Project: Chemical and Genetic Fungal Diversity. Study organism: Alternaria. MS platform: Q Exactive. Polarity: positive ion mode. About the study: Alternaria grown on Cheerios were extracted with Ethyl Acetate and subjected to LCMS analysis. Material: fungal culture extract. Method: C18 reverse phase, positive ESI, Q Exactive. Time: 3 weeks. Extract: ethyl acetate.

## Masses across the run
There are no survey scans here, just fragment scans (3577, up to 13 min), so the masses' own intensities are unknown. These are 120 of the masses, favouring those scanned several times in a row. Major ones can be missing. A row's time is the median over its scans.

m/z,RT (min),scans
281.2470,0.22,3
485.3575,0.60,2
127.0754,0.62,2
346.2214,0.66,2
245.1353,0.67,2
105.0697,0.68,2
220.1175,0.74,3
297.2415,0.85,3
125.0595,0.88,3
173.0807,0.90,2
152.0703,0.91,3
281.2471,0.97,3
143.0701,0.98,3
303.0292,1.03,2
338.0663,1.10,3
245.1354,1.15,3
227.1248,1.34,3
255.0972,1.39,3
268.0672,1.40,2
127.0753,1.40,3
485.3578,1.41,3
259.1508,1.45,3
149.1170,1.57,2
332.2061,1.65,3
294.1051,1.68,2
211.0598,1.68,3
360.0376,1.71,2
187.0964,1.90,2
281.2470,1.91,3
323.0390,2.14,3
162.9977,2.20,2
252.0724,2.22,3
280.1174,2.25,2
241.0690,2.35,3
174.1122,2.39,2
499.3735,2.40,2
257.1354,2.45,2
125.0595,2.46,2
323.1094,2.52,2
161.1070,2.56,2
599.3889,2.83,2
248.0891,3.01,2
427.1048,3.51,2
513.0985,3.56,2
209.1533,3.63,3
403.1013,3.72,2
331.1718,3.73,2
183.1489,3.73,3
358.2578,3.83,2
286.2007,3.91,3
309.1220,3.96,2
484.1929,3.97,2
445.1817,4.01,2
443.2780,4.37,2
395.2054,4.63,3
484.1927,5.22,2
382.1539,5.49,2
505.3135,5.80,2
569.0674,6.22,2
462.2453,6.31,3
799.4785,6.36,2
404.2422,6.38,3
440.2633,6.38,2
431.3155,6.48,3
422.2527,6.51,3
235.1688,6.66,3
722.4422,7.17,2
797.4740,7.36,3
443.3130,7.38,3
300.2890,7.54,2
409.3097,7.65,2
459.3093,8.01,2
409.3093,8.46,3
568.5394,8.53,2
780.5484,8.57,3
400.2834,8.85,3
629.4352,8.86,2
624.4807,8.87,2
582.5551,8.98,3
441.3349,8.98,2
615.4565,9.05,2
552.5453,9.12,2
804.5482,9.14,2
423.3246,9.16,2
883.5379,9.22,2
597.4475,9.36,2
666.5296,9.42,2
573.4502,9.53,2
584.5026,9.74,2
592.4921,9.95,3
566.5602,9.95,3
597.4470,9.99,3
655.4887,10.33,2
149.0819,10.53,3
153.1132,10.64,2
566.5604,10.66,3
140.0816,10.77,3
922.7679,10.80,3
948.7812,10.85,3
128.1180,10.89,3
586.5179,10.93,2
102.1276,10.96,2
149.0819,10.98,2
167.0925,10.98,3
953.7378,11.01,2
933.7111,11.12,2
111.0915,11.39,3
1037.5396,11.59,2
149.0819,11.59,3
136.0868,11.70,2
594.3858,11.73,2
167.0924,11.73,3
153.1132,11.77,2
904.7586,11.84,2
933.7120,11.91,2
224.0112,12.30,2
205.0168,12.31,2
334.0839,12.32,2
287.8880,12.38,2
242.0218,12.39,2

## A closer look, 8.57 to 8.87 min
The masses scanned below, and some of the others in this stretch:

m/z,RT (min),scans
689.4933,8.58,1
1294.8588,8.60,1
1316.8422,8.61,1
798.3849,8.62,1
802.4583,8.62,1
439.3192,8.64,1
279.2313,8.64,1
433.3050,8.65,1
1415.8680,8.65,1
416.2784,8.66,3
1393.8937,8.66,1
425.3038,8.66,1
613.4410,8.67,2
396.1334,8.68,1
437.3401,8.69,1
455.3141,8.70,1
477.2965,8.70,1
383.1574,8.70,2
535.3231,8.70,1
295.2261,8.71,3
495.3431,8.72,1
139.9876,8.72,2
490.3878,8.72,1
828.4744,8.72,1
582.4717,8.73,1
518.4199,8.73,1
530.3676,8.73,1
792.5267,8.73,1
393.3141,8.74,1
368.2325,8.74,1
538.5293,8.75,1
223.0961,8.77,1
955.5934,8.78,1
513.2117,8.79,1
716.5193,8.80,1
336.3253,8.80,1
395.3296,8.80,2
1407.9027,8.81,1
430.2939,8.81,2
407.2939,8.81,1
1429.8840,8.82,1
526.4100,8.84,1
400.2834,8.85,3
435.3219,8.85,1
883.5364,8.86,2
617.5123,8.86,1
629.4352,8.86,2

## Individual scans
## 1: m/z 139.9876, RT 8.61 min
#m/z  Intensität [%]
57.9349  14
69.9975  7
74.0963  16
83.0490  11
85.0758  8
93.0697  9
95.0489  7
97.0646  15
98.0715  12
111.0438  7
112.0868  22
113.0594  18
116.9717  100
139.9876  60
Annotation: No formula scored well. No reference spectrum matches.

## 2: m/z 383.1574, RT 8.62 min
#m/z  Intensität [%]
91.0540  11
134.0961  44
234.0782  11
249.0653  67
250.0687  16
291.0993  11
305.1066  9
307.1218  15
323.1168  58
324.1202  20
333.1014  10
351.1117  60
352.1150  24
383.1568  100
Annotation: Fragments with one fitting formula: 134.0961 C9H12N+, 91.0540 C7H7+. No formula scored well. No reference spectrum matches.

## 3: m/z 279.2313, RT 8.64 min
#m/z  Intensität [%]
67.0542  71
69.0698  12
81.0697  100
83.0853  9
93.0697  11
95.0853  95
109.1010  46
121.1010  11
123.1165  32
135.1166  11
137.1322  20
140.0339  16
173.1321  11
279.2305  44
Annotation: Ion formula C18H31O2+; adduct and structure open. Likely class: Fatty Acyls.
Peak formulas, by exact mass:
- 279.2305: C18H31O2+ precursor
- 137.1322: C10H17+
- 135.1166: C10H15+
- 123.1165: C9H15+
- 121.1010: C9H13+
- 109.1010: C8H13+
- 95.0853: C7H11+
- 93.0697: C7H9+
- 83.0853: C6H11+
- 81.0697: C6H9+
- 69.0698: C5H9+
- 67.0542: C5H7+

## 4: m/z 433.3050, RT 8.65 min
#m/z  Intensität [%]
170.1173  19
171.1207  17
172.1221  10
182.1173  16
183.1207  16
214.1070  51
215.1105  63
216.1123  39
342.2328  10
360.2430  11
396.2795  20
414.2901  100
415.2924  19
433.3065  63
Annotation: Ion formula C25H41N2O4+; adduct and structure open. This ion alone may not settle the call.

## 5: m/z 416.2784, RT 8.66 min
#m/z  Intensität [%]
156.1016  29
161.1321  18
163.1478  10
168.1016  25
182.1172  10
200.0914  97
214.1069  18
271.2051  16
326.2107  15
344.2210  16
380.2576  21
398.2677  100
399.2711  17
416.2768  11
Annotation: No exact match. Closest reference: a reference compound, CCC(C)c1c(O)c(C(=O)C2C3C(C)CC(C)CC3C=CC2C2(C)OC2C)c(O)n1C ([M+H]+ 430.2952), shifted by -14.0157 (-CH2). Formula C25H37NO4, [M+H]+. Reads as one CH2 fewer (demethylated form or lower homolog). The formula is firmer than the structure.
Peak formulas, by exact mass:
- 416.2768: C25H38NO4+ precursor
- 398.2677: C25H36NO3+ (H2O lost)
- 380.2576: C25H34NO2+ (2 H2O lost)
- 344.2210: C21H30NO3+ (C4H8O lost)
- 326.2107: C21H28NO2+ (C4H10O2 lost)
- 214.1069: C10H16NO4+
- 200.0914: C9H14NO4+
- 182.1172: C10H16NO2+
- 168.1016: C9H14NO2+
- 163.1478: C12H19+
- 161.1321: C12H17+
- 156.1016: C8H14NO2+

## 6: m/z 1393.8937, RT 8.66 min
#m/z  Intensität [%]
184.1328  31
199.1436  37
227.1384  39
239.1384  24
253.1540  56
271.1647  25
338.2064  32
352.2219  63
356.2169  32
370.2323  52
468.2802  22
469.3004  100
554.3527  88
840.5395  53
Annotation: No formula scored well. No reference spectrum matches.

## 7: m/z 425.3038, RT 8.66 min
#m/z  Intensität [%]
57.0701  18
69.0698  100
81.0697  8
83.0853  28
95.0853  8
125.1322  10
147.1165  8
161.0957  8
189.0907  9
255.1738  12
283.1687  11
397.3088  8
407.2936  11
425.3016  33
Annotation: Ion formula C28H41O3+; adduct and structure open.
Peak formulas, by exact mass:
- 425.3016: C28H41O3+ precursor
- 407.2936: C28H39O2+ (H2O lost)
- 397.3088: C27H41O2+ (CO lost)
- 283.1687: C19H23O2+
- 255.1738: C18H23O+
- 189.0907: C12H13O2+
- 161.0957: C11H13O+
- 147.1165: C11H15+
- 125.1322: C9H17+
- 95.0853: C7H11+
- 83.0853: C6H11+
- 81.0697: C6H9+
- 69.0698: C5H9+
- 57.0701: C4H9+

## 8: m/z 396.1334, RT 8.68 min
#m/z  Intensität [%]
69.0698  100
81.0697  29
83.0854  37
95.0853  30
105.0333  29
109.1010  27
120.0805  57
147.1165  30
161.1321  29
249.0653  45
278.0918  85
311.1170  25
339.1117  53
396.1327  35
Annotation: Candidate ion formulas, none certain: C24H18N3O3+ 0.78. If right, neutral C24H17N3O3, [M+H]+. Assuming C24H18N3O3+: peaks explained: 339.1117 C22H15N2O2+, 311.1170 C21H15N2O+, 278.0918 C16H12N3O2+, 249.0653 C15H9N2O2+, 120.0805 C8H10N+, 105.0333 C7H5O+, 81.0697 C6H9+. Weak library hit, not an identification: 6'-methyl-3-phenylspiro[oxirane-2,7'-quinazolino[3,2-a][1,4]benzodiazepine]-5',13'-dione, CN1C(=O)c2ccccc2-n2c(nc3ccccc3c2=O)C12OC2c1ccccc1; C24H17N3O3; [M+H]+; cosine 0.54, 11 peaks.

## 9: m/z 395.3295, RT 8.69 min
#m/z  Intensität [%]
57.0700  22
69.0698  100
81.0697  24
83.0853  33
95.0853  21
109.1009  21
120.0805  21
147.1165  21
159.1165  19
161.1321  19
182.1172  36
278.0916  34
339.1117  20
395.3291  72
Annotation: Fragments with one fitting formula: 161.1321 C12H17+, 159.1165 C12H15+, 147.1165 C11H15+, 120.0805 C8H10N+, 109.1009 C8H13+, 95.0853 C7H11+, 83.0853 C6H11+, 81.0697 C6H9+, 69.0698 C5H9+, 57.0700 C4H9+. No formula scored well. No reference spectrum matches.

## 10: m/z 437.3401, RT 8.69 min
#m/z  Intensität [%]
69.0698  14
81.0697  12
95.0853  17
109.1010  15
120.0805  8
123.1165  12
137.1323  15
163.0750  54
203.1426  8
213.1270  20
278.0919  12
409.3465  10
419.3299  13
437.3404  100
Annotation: Formula only (level 4): ion C30H45O2+; adduct uncertain.
Peak formulas, by exact mass:
- 437.3404: C30H45O2+ precursor
- 419.3299: C30H43O+ (H2O lost)
- 409.3465: C29H45O+ (CO lost)
- 213.1270: C15H17O+
- 203.1426: C14H19O+
- 163.0750: C10H11O2+
- 137.1323: C10H17+
- 123.1165: C9H15+
- 109.1010: C8H13+
- 95.0853: C7H11+
- 81.0697: C6H9+
- 69.0698: C5H9+

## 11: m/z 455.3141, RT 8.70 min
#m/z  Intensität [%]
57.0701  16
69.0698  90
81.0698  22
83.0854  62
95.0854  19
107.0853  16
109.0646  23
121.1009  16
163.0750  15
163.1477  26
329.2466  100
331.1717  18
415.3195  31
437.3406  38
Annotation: Ion formula C29H43O4+; adduct and structure open. A better scan would help confirm this.
Peak formulas, by exact mass:
- 329.2466: C22H33O2+
- 163.1477: C12H19+
- 163.0750: C10H11O2+
- 121.1009: C9H13+
- 109.0646: C7H9O+
- 107.0853: C8H11+
- 95.0854: C7H11+
- 83.0854: C6H11+
- 81.0698: C6H9+
- 69.0698: C5H9+
- 57.0701: C4H9+

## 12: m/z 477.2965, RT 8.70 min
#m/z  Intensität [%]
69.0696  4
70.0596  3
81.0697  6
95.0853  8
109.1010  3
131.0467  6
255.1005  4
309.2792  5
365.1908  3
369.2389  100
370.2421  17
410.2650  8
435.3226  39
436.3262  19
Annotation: Fragments with one fitting formula: 95.0853 C7H11+, 81.0697 C6H9+. No formula scored well. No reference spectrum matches.

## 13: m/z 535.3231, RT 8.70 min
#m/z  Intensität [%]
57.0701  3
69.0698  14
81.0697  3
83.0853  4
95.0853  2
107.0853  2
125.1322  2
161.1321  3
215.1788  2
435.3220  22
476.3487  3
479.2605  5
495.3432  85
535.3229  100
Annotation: Tentative composition C28H48NaO8+. This ion alone may not settle the call.

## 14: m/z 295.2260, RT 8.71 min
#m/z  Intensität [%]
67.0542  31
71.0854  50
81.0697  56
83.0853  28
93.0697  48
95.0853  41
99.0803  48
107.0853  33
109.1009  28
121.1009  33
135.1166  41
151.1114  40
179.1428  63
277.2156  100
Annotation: Ion C18H31O3+, likely [M+H]+ of C18H30O3; structure open.
Peak formulas, by exact mass:
- 277.2156: C18H29O2+ (H2O lost)
- 179.1428: C12H19O+
- 151.1114: C10H15O+
- 135.1166: C10H15+
- 121.1009: C9H13+
- 109.1009: C8H13+
- 107.0853: C8H11+
- 99.0803: C6H11O+
- 95.0853: C7H11+
- 93.0697: C7H9+
- 83.0853: C6H11+
- 81.0697: C6H9+
- 71.0854: C5H11+
- 67.0542: C5H7+

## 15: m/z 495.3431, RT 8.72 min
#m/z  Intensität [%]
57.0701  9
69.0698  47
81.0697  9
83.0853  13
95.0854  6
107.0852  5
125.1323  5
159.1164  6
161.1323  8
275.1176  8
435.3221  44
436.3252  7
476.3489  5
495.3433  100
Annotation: Ion C30H48NaO4+, likely [M+Na]+ of C30H48O4; structure open. Likely class: Steroids and steroid derivatives.
Peak formulas, by exact mass:
- 495.3433: C30H48NaO4+ precursor
- 435.3221: C28H44NaO2+ (C2H4O2 lost)
- 161.1323: C12H17+
- 159.1164: C12H15+
- 125.1323: C9H17+
- 107.0852: C8H11+
- 95.0854: C7H11+
- 83.0853: C6H11+
- 81.0697: C6H9+
- 69.0698: C5H9+
- 57.0701: C4H9+

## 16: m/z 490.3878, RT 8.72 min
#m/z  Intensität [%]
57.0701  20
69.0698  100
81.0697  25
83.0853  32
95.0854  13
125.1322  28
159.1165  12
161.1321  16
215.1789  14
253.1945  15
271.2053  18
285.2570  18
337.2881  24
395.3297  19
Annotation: Comes out with scan 15, and the two masses fit one molecule, C30H48O4, as [M+Na]+ there and [M+NH4]+ here. The ion is then C30H52NO4+.
Peak formulas, by exact mass:
- 395.3297: C28H43O+
- 285.2570: C21H33+
- 271.2053: C19H27O+
- 253.1945: C19H25+
- 215.1789: C16H23+
- 161.1321: C12H17+
- 159.1165: C12H15+
- 125.1322: C9H17+
- 95.0854: C7H11+
- 83.0853: C6H11+
- 81.0697: C6H9+
- 69.0698: C5H9+
- 57.0701: C4H9+

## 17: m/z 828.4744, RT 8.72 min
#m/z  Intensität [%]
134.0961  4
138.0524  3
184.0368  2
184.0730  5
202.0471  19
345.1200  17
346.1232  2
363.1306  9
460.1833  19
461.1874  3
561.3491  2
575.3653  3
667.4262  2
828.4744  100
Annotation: Fragments with one fitting formula: 134.0961 C9H12N+. No formula scored well. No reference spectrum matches.

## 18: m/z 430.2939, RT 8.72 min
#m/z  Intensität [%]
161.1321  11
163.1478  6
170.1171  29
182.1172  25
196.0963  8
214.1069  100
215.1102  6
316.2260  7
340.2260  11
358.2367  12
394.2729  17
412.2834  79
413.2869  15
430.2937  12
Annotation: C26H39NO4, [M+H]+, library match (level 2). SMILES CCC(C)c1c(O)c(C(=O)C2C3C(C)CC(C)CC3C=CC2C2(C)OC2C)c(O)n1C.
Peak formulas, by exact mass:
- 430.2937: C26H40NO4+ precursor
- 412.2834: C26H38NO3+ (H2O lost)
- 394.2729: C26H36NO2+ (2 H2O lost)
- 358.2367: C22H32NO3+ (*C1C=CC2CC(C)CC(C)C2C1C(=O)c1c(O)c(C(C)CC)n(C)c1O)
- 340.2260: C22H30NO2+ (C4H10O2 lost)
- 316.2260: C20H30NO2+
- 214.1069: C10H16NO4+
- 196.0963: C10H14NO3+ (*C(=O)c1c(O)c(C(C)CC)n(C)c1O)
- 182.1172: C10H16NO2+
- 170.1171: C9H16NO2+ (*c1c(O)c(C(C)CC)n(C)c1O)
- 163.1478: C12H19+
- 161.1321: C12H17+

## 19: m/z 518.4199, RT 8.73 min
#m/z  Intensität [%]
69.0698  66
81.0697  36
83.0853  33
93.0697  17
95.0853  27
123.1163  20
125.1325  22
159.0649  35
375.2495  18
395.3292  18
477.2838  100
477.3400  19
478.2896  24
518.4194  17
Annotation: Fragments with one fitting formula: 159.0649 C7H11O4+, 125.1325 C9H17+, 123.1163 C9H15+, 95.0853 C7H11+, 93.0697 C7H9+, 83.0853 C6H11+, 81.0697 C6H9+, 69.0698 C5H9+. No formula scored well. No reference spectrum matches.

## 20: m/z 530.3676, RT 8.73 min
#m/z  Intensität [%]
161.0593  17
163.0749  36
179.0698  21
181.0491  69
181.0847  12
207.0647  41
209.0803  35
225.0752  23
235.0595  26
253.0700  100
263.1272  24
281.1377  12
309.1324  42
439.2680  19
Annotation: Ion C28H52NO8+, likely [M+NH4]+ of C28H48O8; structure open.
Peak formulas, by exact mass:
- 281.1377: C15H21O5+
- 263.1272: C15H19O4+
- 253.0700: C12H13O6+
- 235.0595: C12H11O5+
- 225.0752: C11H13O5+
- 209.0803: C11H13O4+
- 207.0647: C11H11O4+
- 181.0847: C10H13O3+
- 181.0491: C9H9O4+
- 179.0698: C10H11O3+
- 163.0749: C10H11O2+
- 161.0593: C10H9O2+

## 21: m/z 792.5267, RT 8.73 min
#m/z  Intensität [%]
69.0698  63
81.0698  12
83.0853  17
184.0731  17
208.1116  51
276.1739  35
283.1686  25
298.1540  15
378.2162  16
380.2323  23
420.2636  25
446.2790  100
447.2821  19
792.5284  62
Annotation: Fragments with one fitting formula: 83.0853 C6H11+, 81.0698 C6H9+, 69.0698 C5H9+. No formula scored well. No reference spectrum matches.

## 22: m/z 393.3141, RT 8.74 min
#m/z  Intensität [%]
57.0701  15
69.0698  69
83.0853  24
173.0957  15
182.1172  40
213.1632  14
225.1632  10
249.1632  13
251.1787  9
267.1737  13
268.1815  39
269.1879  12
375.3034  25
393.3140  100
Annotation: Ion formula C28H41O+; adduct and structure open. Likely class: Steroids and steroid derivatives.
Peak formulas, by exact mass:
- 393.3140: C28H41O+ precursor
- 375.3034: C28H39+ (H2O lost)
- 268.1815: C19H24O+•
- 267.1737: C19H23O+
- 251.1787: C19H23+
- 249.1632: C19H21+
- 225.1632: C17H21+
- 213.1632: C16H21+
- 173.0957: C12H13O+
- 83.0853: C6H11+
- 69.0698: C5H9+
- 57.0701: C4H9+

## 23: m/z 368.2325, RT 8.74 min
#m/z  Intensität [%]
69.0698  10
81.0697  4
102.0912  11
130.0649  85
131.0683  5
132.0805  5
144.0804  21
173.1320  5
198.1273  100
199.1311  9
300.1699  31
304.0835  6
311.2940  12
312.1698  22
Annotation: Ion C22H30N3O2+, likely [M+H]+ of C22H29N3O2; structure open.
Chance of each structure for C22H29N3O2 [M+H]+:
- CC(C)=CCC12CC3C(=O)NC(CC(C)C)C(=O)N3C1Nc1ccccc12 (0.11)
- Brevicompanine B, C=CC(C)(C)C12CC3C(=O)NC(CC(C)C)C(=O)N3C1Nc1ccccc12 (0.07)
- CC(C)=CCn1cc(CC2NC(=O)C(CC(C)C)NC2=O)c2ccccc21 (in silico) (0.05)
- CC(C)=CCc1[nH]c2ccccc2c1CC1NC(=O)C(CC(C)C)NC1=O (0.05)
- none of these (0.72)
Peak formulas, by exact mass:
- 312.1698: C18H22N3O2+ (C4H8 lost)
- 300.1699: C17H22N3O2+ (C5H8 lost)
- 198.1273: C14H16N+
- 173.1320: C13H17+
- 144.0804: C10H10N+
- 132.0805: C9H10N+
- 130.0649: C9H8N+
- 102.0912: C5H12NO+
- 81.0697: C6H9+
- 69.0698: C5H9+

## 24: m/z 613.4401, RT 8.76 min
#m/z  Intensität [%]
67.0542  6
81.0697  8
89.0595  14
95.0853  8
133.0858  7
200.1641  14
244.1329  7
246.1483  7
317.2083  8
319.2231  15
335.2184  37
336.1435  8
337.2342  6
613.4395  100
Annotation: Tentative composition C33H61N2O8+. A better scan would help confirm this.
Peak formulas, by exact mass:
- 613.4395: C33H61N2O8+ precursor
- 336.1435: C17H22NO6+
- 319.2231: C15H31N2O5+
- 246.1483: C15H20NO2+
- 244.1329: C15H18NO2+
- 200.1641: C11H22NO2+
- 95.0853: C7H11+
- 81.0697: C6H9+
- 67.0542: C5H7+

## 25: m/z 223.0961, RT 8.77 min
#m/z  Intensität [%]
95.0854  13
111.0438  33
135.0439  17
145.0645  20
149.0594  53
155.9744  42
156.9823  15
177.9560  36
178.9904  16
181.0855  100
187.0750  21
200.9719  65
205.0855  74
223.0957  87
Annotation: Ion C12H15O4+, likely [M+H]+ of C12H14O4; structure open.
Peak formulas, by exact mass:
- 223.0957: C12H15O4+ precursor
- 205.0855: C12H13O3+ (H2O lost)
- 187.0750: C12H11O2+ (2 H2O lost)
- 181.0855: C10H13O3+ (C2H2O lost)
- 149.0594: C9H9O2+ (C3H6O2 lost)
- 145.0645: C10H9O+ (C2H6O3 lost)
- 135.0439: C8H7O2+ (C4H8O2 lost)
- 111.0438: C6H7O2+
- 95.0854: C7H11+

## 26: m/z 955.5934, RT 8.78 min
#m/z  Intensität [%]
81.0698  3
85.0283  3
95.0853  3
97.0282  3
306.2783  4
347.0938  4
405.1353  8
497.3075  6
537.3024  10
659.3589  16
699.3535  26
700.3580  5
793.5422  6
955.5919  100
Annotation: Losses from the precursor: C6H10O5 to 793.5422. Fragments with one fitting formula: 97.0282 C5H5O2+, 95.0853 C7H11+, 85.0283 C4H5O2+, 81.0698 C6H9+. No formula scored well. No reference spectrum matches.

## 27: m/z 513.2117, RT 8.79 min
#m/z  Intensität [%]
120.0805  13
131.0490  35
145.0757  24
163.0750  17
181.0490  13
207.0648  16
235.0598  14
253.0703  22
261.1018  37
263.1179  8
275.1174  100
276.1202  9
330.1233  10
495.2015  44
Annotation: Ion C29H29N4O5+, likely [M+H]+ of C29H28N4O5; structure open. Likely class: Carboxylic acids and derivatives.
Peak formulas, by exact mass:
- 495.2015: C29H27N4O4+ (H2O lost)
- 330.1233: C20H16N3O2+
- 275.1174: C18H15N2O+
- 263.1179: C17H15N2O+
- 261.1018: C17H13N2O+
- 235.0598: C12H11O5+
- 207.0648: C11H11O4+
- 181.0490: C9H9O4+
- 163.0750: C10H11O2+
- 145.0757: C9H9N2+
- 131.0490: C9H7O+
- 120.0805: C8H10N+

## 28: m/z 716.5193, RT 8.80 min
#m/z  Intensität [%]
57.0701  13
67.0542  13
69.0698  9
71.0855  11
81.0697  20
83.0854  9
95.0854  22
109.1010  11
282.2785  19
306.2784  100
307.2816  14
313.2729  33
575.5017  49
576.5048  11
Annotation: phosphatidylethanolamine; PE 34:2; C39H74NO8P; [M+H]+. Only the total of carbons and double bonds is known.
Peak formulas, by exact mass:
- 575.5017: C37H67O4+
- 313.2729: C19H37O3+
- 306.2784: C20H36NO+
- 282.2785: C18H36NO+
- 109.1010: C8H13+
- 95.0854: C7H11+
- 83.0854: C6H11+
- 81.0697: C6H9+
- 71.0855: C5H11+
- 69.0698: C5H9+
- 67.0542: C5H7+
- 57.0701: C4H9+

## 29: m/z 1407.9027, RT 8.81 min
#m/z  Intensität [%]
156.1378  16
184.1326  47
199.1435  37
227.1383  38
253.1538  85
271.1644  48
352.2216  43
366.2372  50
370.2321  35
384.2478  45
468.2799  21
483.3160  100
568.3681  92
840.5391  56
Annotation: Fragments with one fitting formula: 156.1378 C9H18NO+. No formula scored well. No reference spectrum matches.

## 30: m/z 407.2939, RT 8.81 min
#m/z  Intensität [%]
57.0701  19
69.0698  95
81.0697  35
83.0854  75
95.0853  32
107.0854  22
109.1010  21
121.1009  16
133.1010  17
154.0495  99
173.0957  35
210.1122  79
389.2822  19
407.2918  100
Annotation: Ion C28H39O2+, likely [M+H]+ of C28H38O2; structure open. A better scan would help confirm this.
Peak formulas, by exact mass:
- 407.2918: C28H39O2+ precursor
- 389.2822: C28H37O+ (H2O lost)
- 173.0957: C12H13O+
- 133.1010: C10H13+
- 121.1009: C9H13+
- 109.1010: C8H13+
- 107.0854: C8H11+
- 95.0853: C7H11+
- 83.0854: C6H11+
- 81.0697: C6H9+
- 69.0698: C5H9+
- 57.0701: C4H9+

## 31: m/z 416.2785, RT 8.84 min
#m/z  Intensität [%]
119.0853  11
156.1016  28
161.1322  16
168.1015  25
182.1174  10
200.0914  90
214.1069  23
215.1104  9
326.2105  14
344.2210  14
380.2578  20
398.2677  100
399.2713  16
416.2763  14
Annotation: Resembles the [M+H]+ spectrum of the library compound (CCC(C)c1c(O)c(C(=O)C2C3C(C)CC(C)CC3C=CC2C2(C)OC2C)c(O)n1C, m/z 430.2952); the precursor differs by -CH2. So [M+H]+ of C25H37NO4. Likely change: one CH2 fewer (demethylated form or lower homolog). The formula is firmer than the structure.
Peak formulas, by exact mass:
- 416.2763: C25H38NO4+ precursor
- 398.2677: C25H36NO3+ (H2O lost)
- 380.2578: C25H34NO2+ (2 H2O lost)
- 344.2210: C21H30NO3+ (C4H8O lost)
- 326.2105: C21H28NO2+ (C4H10O2 lost)
- 214.1069: C10H16NO4+
- 200.0914: C9H14NO4+
- 182.1174: C10H16NO2+
- 168.1015: C9H14NO2+
- 161.1322: C12H17+
- 156.1016: C8H14NO2+
- 119.0853: C9H11+

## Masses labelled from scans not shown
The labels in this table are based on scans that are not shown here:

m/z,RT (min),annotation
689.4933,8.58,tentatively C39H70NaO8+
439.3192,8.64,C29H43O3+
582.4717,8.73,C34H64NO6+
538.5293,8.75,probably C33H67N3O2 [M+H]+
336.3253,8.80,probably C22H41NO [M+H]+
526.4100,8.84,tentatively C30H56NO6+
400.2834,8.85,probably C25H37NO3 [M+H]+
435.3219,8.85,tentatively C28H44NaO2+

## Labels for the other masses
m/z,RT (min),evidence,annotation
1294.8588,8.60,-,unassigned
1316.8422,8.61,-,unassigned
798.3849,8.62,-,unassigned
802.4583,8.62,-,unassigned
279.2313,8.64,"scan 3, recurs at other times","C18H31O2+ (perhaps background, or a peak's tail)"
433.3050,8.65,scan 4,probably C25H41N2O4+
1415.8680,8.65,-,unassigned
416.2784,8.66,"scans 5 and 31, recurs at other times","probably C25H37NO4 [M+H]+ (perhaps background, or a peak's tail)"
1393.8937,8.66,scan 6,unassigned
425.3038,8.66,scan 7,C28H41O3+
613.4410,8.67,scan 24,tentatively C33H61N2O8+
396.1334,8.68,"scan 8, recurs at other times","unassigned (perhaps background, or a peak's tail)"
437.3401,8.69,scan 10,C30H45O2+
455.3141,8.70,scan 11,probably C29H43O4+
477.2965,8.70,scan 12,unassigned
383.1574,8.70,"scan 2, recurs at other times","unassigned (perhaps background, or a peak's tail)"
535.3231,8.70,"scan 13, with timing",probably [M+Na]+ of the molecule that gives 530.3676 (C28H48O8)
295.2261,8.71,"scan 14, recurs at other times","probably C18H30O3 [M+H]+ (perhaps background, or a peak's tail)"
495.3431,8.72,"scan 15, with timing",probably [M+Na]+ of the molecule that gives 490.3878 (C30H48O4)
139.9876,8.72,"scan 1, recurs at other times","unassigned (perhaps background, or a peak's tail)"
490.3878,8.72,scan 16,probably C30H48O4 [M+NH4]+
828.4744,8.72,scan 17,unassigned
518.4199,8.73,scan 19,unassigned
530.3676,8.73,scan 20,probably C28H48O8 [M+NH4]+
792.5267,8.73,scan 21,unassigned
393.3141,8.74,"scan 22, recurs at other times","C28H41O+ (perhaps background, or a peak's tail)"
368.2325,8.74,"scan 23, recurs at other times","probably C22H29N3O2 [M+H]+ (perhaps background, or a peak's tail)"
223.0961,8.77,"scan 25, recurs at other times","probably C12H14O4 [M+H]+ (perhaps background, or a peak's tail)"
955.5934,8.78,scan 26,unassigned
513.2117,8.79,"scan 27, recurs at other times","probably C29H28N4O5 [M+H]+ (perhaps background, or a peak's tail)"
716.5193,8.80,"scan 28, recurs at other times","PE 34:2, C39H74NO8P [M+H]+ (perhaps background, or a peak's tail)"
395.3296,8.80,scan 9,unassigned
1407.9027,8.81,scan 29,unassigned
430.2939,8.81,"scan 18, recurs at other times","putatively CCC(C)c1c(O)c(C(=O)C2C3C(C)CC(C)CC3C=CC2C2(C)OC2C)c(O)n1C, C26H39NO4 [M+H]+ (perhaps background, or a peak's tail)"
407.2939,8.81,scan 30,probably C28H38O2 [M+H]+
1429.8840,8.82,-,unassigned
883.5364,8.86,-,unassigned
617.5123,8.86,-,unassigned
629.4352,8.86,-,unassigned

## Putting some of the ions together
- At 8.72 min, 2 masses probably come from one molecule, C30H48O4: 490.3878 [M+NH4]+ and 495.3431 [M+Na]+.
- At 8.73 min, 2 masses probably come from one molecule, C28H48O8: 530.3676 [M+NH4]+ and 535.3231 [M+Na]+.